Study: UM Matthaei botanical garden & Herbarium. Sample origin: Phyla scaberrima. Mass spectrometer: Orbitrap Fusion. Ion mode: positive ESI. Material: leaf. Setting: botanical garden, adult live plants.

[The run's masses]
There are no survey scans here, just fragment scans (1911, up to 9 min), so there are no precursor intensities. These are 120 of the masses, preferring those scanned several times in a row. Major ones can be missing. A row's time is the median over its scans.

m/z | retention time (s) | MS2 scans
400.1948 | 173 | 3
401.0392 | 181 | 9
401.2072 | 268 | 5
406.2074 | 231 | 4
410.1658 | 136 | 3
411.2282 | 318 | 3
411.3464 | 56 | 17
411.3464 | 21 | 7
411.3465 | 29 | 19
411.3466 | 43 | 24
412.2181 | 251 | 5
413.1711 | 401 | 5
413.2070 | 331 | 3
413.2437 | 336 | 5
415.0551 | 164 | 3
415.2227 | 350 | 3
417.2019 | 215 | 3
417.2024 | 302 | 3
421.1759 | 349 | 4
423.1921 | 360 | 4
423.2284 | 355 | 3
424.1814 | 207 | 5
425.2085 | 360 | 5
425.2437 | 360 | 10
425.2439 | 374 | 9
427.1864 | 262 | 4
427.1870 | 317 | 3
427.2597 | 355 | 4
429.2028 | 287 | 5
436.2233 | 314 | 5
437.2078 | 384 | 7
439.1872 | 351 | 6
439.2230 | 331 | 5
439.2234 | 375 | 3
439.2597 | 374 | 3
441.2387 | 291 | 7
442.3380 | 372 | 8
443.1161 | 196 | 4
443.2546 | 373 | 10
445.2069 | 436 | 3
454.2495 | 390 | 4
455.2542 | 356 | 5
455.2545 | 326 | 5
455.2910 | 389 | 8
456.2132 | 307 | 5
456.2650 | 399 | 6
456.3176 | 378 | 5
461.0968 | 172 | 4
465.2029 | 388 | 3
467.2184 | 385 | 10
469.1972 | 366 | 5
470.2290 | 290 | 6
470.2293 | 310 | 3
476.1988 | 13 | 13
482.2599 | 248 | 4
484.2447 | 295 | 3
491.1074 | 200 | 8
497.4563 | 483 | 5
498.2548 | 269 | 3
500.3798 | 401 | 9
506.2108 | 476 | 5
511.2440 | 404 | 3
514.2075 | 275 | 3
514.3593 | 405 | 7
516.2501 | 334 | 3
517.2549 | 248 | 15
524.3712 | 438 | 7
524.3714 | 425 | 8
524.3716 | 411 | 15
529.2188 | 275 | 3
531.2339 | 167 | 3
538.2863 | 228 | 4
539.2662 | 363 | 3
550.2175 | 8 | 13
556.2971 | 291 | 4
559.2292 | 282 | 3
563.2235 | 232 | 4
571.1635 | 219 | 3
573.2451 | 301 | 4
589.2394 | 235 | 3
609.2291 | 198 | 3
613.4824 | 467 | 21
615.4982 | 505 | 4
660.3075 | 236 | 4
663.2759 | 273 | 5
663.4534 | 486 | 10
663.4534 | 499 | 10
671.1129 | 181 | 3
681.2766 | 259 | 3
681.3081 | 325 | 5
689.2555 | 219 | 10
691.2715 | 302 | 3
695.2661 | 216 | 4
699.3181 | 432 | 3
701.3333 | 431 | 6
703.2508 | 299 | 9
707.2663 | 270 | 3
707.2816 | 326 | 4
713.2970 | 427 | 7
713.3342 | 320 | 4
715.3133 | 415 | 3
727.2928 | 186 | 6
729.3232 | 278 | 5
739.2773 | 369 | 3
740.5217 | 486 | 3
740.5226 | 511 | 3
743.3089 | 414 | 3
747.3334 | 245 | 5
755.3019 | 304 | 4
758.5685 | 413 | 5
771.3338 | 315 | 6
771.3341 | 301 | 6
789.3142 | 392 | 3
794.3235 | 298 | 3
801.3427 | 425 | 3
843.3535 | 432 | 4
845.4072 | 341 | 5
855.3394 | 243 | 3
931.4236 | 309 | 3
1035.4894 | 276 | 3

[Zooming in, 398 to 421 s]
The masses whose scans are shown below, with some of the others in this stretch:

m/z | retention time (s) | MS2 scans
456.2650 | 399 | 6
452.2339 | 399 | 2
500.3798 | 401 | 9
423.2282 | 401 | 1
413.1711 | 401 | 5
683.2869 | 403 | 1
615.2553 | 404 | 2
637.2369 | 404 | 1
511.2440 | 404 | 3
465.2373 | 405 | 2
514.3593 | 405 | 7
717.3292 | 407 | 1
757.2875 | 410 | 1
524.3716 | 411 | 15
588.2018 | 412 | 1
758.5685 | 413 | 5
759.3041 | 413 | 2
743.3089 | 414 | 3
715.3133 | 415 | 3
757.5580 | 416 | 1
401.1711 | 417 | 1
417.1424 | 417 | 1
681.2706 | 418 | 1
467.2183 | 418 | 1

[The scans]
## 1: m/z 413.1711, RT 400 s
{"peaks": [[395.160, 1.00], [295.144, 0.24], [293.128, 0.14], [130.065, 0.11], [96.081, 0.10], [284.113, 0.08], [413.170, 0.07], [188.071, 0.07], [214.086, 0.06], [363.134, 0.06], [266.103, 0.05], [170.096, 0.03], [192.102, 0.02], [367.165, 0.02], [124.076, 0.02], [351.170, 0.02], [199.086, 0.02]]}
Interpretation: C22H25N2O6+; most likely C22H24N2O6 as [M+H]+. No structure assigned. Confidence 0.91.
Annotated peaks: 96.081: C6H10N+; 130.065: C9H8N+; 188.071: C11H10NO2+; 214.086: C13H12NO2+; 266.103: C13H16NO5+; 284.113: C13H18NO6+; 293.128: C18H17N2O2+; 295.144: C18H19N2O2+; 363.134: C21H19N2O4+; 395.160: C22H23N2O5+ (loss of H2O); 413.170: precursor

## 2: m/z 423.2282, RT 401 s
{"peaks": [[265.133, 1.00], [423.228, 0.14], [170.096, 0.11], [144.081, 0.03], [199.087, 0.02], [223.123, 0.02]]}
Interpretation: Ion formula probably C25H31N2O4+. Confidence 0.69.
Annotated peaks: 170.096: C12H12N+; 265.133: C17H17N2O+; 423.228: precursor

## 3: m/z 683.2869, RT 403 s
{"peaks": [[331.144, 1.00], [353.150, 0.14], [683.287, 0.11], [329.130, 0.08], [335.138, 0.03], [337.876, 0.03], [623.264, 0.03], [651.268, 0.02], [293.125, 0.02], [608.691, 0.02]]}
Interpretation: Ion formula probably C41H39N4O6+. Confidence 0.66.
Annotated peaks: 329.130: C21H17N2O2+; 331.144: C21H19N2O2+; 353.150: C20H21N2O4+; 683.287: precursor

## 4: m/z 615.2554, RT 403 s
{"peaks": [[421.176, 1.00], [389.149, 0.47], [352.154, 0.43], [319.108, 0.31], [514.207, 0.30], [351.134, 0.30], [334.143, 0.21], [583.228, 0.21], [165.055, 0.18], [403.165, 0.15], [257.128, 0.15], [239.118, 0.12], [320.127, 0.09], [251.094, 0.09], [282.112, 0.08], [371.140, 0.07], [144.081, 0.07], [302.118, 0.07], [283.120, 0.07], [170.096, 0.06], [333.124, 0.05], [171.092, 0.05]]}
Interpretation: Ion formula probably C27H45NaO12P+. Another ion of the same compound would help confirm this. Confidence 0.60.
Annotated peaks: 165.055: C9H9O3+; 257.128: C11H23NaO3P+; 319.108: C15H21NaO4P+; 351.134: C16H25NaO5P+; 389.149: C19H27NaO5P+; 403.165: C20H29NaO5P+; 421.176: C20H31NaO6P+; 583.228: C26H41NaO11P+ (loss of CH4O)

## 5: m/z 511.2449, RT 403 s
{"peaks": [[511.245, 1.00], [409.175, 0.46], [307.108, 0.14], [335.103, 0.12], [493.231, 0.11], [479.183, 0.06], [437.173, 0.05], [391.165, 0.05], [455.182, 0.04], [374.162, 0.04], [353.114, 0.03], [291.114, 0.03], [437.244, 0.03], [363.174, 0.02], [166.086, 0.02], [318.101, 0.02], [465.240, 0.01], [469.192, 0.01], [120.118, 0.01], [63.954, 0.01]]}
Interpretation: Ion formula probably C28H35N2O7+. Confidence 0.58.
Annotated peaks: 307.108: C18H15N2O3+; 335.103: C19H15N2O4+; 353.114: C19H17N2O5+; 363.174: C27H23O+; 391.165: C23H23N2O4+; 409.175: C23H25N2O5+; 437.244: C26H33N2O4+ (loss of C2H2O3); 455.182: C24H27N2O7+ (loss of C4H8); 511.245: precursor

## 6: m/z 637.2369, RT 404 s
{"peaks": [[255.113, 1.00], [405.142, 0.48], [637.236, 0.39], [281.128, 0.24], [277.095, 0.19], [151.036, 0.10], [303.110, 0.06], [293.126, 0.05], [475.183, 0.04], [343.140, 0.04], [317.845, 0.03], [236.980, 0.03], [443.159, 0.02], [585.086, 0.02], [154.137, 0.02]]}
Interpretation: Candidate ion formulas, none certain: C31H38N2NaO11+ 0.36.

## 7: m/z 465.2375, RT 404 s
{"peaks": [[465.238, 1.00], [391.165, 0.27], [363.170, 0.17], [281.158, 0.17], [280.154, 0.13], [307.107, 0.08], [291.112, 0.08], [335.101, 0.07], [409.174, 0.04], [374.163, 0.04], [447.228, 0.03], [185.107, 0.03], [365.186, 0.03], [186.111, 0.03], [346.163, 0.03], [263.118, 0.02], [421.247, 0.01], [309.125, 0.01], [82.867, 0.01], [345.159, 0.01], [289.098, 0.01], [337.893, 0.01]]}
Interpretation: Precursor loses H2O to 447.228, C4H8 to 409.174.

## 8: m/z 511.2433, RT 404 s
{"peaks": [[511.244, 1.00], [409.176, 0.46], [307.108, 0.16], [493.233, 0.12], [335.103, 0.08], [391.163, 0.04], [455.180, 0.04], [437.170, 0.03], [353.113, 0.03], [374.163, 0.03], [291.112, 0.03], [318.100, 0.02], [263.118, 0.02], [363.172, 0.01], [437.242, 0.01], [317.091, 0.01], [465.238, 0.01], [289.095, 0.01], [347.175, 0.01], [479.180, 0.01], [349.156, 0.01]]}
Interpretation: Ion formula probably C28H35N2O7+. Confidence 0.58.
Annotated peaks: 291.112: C18H15N2O2+; 307.108: C18H15N2O3+; 335.103: C19H15N2O4+; 353.113: C19H17N2O5+; 409.176: C23H25N2O5+; 437.170: C24H25N2O6+ (loss of C4H10O); 455.180: C24H27N2O7+ (loss of C4H8); 493.233: C28H33N2O6+ (loss of H2O); 511.244: precursor

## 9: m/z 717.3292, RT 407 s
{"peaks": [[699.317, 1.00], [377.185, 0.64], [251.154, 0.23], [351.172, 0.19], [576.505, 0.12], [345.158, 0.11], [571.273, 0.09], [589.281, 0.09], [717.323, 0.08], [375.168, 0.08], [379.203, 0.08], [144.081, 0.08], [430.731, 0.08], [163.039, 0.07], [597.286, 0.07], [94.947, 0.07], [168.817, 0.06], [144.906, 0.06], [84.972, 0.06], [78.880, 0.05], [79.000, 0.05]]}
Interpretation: Candidate ion formulas, none certain: C29H53N2O18+ 0.52. The first would be C29H52N2O18 as [M+H]+. Under C29H53N2O18+: fragment formulas: 699.317 C29H51N2O17+, 597.286 C25H45N2O14+, 589.281 C23H45N2O15+, 571.273 C23H43N2O14+, 379.203 C23H27N2O3+, 377.185 C23H25N2O3+, 351.172 C21H23N2O3+, 251.154 C17H19N2+, 163.039 C9H7O3+, 144.081 C10H10N+.

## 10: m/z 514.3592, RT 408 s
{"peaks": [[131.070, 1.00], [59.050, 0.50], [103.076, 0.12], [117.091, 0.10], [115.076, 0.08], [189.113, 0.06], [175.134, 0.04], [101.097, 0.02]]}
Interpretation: C24H52NO10+; most likely C24H48O10 as [M+NH4]+. No structure assigned. Confidence 0.98.
Ranked candidates for C24H48O10 [M+NH4]+: 16% CC(O)COC(C)COC(C)COC(C)COC(C)COC(C)COC(C)COC(C)C(=O)O (in silico); 8% CC(O)COC(C)COC(C)COC(C)C(=O)OC(C)COC(C)COC(C)COC(C)CO; 4% CC(O)COC(C)COC(C)COC(C)COC(C)COC(C)COC(C)COCCC(=O)O; 72% other
Annotated peaks: 59.050: C3H7O+; 103.076: C5H11O2+; 115.076: C6H11O2+; 117.091: C6H13O2+; 131.070: C6H11O3+; 189.113: C9H17O4+

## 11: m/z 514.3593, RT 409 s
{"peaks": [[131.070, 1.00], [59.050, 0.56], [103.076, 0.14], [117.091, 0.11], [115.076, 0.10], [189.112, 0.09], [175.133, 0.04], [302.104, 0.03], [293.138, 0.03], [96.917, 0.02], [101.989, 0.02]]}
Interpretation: C24H52NO10+; most likely C24H48O10 as [M+NH4]+. No structure assigned. Confidence 0.98.
Ranked candidates for C24H48O10 [M+NH4]+: 16% CC(O)COC(C)COC(C)COC(C)COC(C)COC(C)COC(C)COC(C)C(=O)O (in silico); 8% CC(O)COC(C)COC(C)COC(C)C(=O)OC(C)COC(C)COC(C)COC(C)CO; 4% CC(O)COC(C)COC(C)COC(C)COC(C)COC(C)COC(C)COCCC(=O)O; 72% other
Annotated peaks: 59.050: C3H7O+; 103.076: C5H11O2+; 115.076: C6H11O2+; 117.091: C6H13O2+; 131.070: C6H11O3+; 189.112: C9H17O4+

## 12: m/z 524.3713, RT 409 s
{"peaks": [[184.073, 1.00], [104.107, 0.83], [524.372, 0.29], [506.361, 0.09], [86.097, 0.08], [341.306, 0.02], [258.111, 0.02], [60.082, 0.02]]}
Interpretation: [M+H]+ of LPC 18:0, C26H54NO7P (rule-based lipid annotation). The spectrum gives chain length, not branching or attachment site.
Annotated peaks: 86.097: C5H12N+; 104.107: C5H14NO+; 184.073: C5H15NO4P+; 506.361: C26H53NO6P+ (loss of H2O); 524.372: precursor

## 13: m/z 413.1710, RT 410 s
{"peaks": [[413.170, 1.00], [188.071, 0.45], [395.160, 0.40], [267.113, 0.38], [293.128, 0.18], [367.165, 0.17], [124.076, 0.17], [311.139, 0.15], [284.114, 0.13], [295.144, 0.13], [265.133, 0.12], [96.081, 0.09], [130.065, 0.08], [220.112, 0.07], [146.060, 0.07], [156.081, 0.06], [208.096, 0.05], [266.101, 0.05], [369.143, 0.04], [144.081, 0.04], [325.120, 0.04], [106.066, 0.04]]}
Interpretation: C22H25N2O6+; most likely C22H24N2O6 as [M+H]+. No structure assigned. Confidence 0.90.
Annotated peaks: 96.081: C6H10N+; 106.066: C7H8N+; 124.076: C7H10NO+; 130.065: C9H8N+; 144.081: C10H10N+; 146.060: C9H8NO+; 156.081: C11H10N+; 188.071: C11H10NO2+; 220.112: C16H14N+; 265.133: C17H17N2O+; 267.113: C16H15N2O2+; 293.128: C18H17N2O2+; 295.144: C18H19N2O2+; 311.139: C18H19N2O3+; 367.165: C21H23N2O4+ (loss of CH2O2); 395.160: C22H23N2O5+ (loss of H2O); 413.170: precursor

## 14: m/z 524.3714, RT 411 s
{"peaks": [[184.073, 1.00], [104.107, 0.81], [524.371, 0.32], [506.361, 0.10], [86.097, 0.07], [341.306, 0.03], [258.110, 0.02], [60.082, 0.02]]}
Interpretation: lysophosphatidylcholine; LPC 18:0; C26H54NO7P; [M+H]+.
Annotated peaks: 86.097: C5H12N+; 104.107: C5H14NO+; 184.073: C5H15NO4P+; 506.361: C26H53NO6P+ (loss of H2O); 524.371: precursor

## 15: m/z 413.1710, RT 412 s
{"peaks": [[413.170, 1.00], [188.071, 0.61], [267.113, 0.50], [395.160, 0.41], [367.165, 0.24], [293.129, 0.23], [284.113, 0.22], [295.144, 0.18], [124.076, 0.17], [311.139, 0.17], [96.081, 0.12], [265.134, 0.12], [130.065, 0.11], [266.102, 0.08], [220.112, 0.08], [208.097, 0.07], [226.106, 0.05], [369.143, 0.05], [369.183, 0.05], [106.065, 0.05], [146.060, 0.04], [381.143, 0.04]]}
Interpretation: C22H25N2O6+; most likely C22H24N2O6 as [M+H]+. No structure assigned. Confidence 0.90.
Annotated peaks: 96.081: C6H10N+; 106.065: C7H8N+; 124.076: C7H10NO+; 130.065: C9H8N+; 146.060: C9H8NO+; 188.071: C11H10NO2+; 208.097: C11H14NO3+; 220.112: C16H14N+; 265.134: C17H17N2O+; 266.102: C13H16NO5+; 267.113: C16H15N2O2+; 284.113: C13H18NO6+; 293.129: C18H17N2O2+; 295.144: C18H19N2O2+; 311.139: C18H19N2O3+; 367.165: C21H23N2O4+ (loss of CH2O2); 395.160: C22H23N2O5+ (loss of H2O); 413.170: precursor

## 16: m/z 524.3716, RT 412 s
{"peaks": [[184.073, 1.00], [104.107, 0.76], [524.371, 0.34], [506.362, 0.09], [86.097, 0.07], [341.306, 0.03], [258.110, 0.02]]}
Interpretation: Fragments are those of a lysophosphatidylcholine. Mass fits LPC 18:0, C26H54NO7P, as [M+H]+.
Annotated peaks: 86.097: C5H12N+; 104.107: C5H14NO+; 184.073: C5H15NO4P+; 506.362: C26H53NO6P+ (loss of H2O); 524.371: precursor

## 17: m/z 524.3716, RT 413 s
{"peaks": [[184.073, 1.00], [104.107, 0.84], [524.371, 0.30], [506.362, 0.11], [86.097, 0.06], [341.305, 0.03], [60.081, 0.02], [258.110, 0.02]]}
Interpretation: [M+H]+ of LPC 18:0, C26H54NO7P (rule-based lipid annotation).
Annotated peaks: 86.097: C5H12N+; 104.107: C5H14NO+; 184.073: C5H15NO4P+; 506.362: C26H53NO6P+ (loss of H2O); 524.371: precursor

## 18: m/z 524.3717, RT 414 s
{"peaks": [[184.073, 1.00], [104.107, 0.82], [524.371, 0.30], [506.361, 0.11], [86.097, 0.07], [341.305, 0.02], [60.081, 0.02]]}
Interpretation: LPC 18:0, C26H54NO7P, [M+H]+; lysophosphatidylcholine by its class-specific fragments. The spectrum gives chain length, not branching or attachment site.
Annotated peaks: 86.097: C5H12N+; 104.107: C5H14NO+; 184.073: C5H15NO4P+; 506.361: C26H53NO6P+ (loss of H2O); 524.371: precursor

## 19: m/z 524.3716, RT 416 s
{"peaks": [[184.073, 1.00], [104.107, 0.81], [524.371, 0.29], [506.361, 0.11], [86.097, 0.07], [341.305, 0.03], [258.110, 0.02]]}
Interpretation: lysophosphatidylcholine; LPC 18:0; C26H54NO7P; [M+H]+. The spectrum gives chain length, not branching or attachment site.
Annotated peaks: 86.097: C5H12N+; 104.107: C5H14NO+; 184.073: C5H15NO4P+; 506.361: C26H53NO6P+ (loss of H2O); 524.371: precursor

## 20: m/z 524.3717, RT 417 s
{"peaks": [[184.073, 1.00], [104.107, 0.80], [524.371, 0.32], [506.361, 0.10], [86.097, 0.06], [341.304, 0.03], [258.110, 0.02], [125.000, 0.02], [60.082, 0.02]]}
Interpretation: Level 3: LPC 18:0 | C26H54NO7P | [M+H]+.
Annotated peaks: 86.097: C5H12N+; 104.107: C5H14NO+; 184.073: C5H15NO4P+; 506.361: C26H53NO6P+ (loss of H2O); 524.371: precursor

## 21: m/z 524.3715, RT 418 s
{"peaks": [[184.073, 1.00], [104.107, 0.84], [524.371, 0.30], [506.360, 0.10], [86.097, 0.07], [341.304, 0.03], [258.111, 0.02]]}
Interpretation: [M+H]+ of LPC 18:0, C26H54NO7P (rule-based lipid annotation). The spectrum gives chain length, not branching or attachment site.
Annotated peaks: 86.097: C5H12N+; 104.107: C5H14NO+; 184.073: C5H15NO4P+; 506.360: C26H53NO6P+ (loss of H2O); 524.371: precursor

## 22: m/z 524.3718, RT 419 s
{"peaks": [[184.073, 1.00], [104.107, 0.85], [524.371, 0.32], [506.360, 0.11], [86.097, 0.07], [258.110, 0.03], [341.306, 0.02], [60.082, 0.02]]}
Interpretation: [M+H]+ of LPC 18:0, C26H54NO7P (rule-based lipid annotation).
Annotated peaks: 86.097: C5H12N+; 104.107: C5H14NO+; 184.073: C5H15NO4P+; 506.360: C26H53NO6P+ (loss of H2O); 524.371: precursor

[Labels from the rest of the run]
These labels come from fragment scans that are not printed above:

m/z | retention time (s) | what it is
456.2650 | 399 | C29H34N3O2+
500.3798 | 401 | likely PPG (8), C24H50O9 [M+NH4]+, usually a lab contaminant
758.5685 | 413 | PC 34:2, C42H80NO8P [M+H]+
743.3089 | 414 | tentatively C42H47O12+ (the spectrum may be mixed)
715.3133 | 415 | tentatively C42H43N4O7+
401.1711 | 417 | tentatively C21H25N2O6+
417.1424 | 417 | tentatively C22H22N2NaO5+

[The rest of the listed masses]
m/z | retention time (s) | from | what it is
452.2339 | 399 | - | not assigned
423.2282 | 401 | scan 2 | tentatively C25H31N2O4+
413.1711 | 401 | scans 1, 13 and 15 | probably C22H24N2O6 [M+H]+
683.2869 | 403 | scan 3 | tentatively C41H39N4O6+
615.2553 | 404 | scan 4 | tentatively C27H45NaO12P+
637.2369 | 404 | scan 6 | not assigned
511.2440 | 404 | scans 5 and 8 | tentatively C28H35N2O7+
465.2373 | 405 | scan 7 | not assigned
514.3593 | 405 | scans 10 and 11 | probably C24H48O10 [M+NH4]+
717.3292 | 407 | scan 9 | not assigned
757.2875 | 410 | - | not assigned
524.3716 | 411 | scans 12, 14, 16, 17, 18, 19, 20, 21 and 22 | LPC 18:0, C26H54NO7P [M+H]+
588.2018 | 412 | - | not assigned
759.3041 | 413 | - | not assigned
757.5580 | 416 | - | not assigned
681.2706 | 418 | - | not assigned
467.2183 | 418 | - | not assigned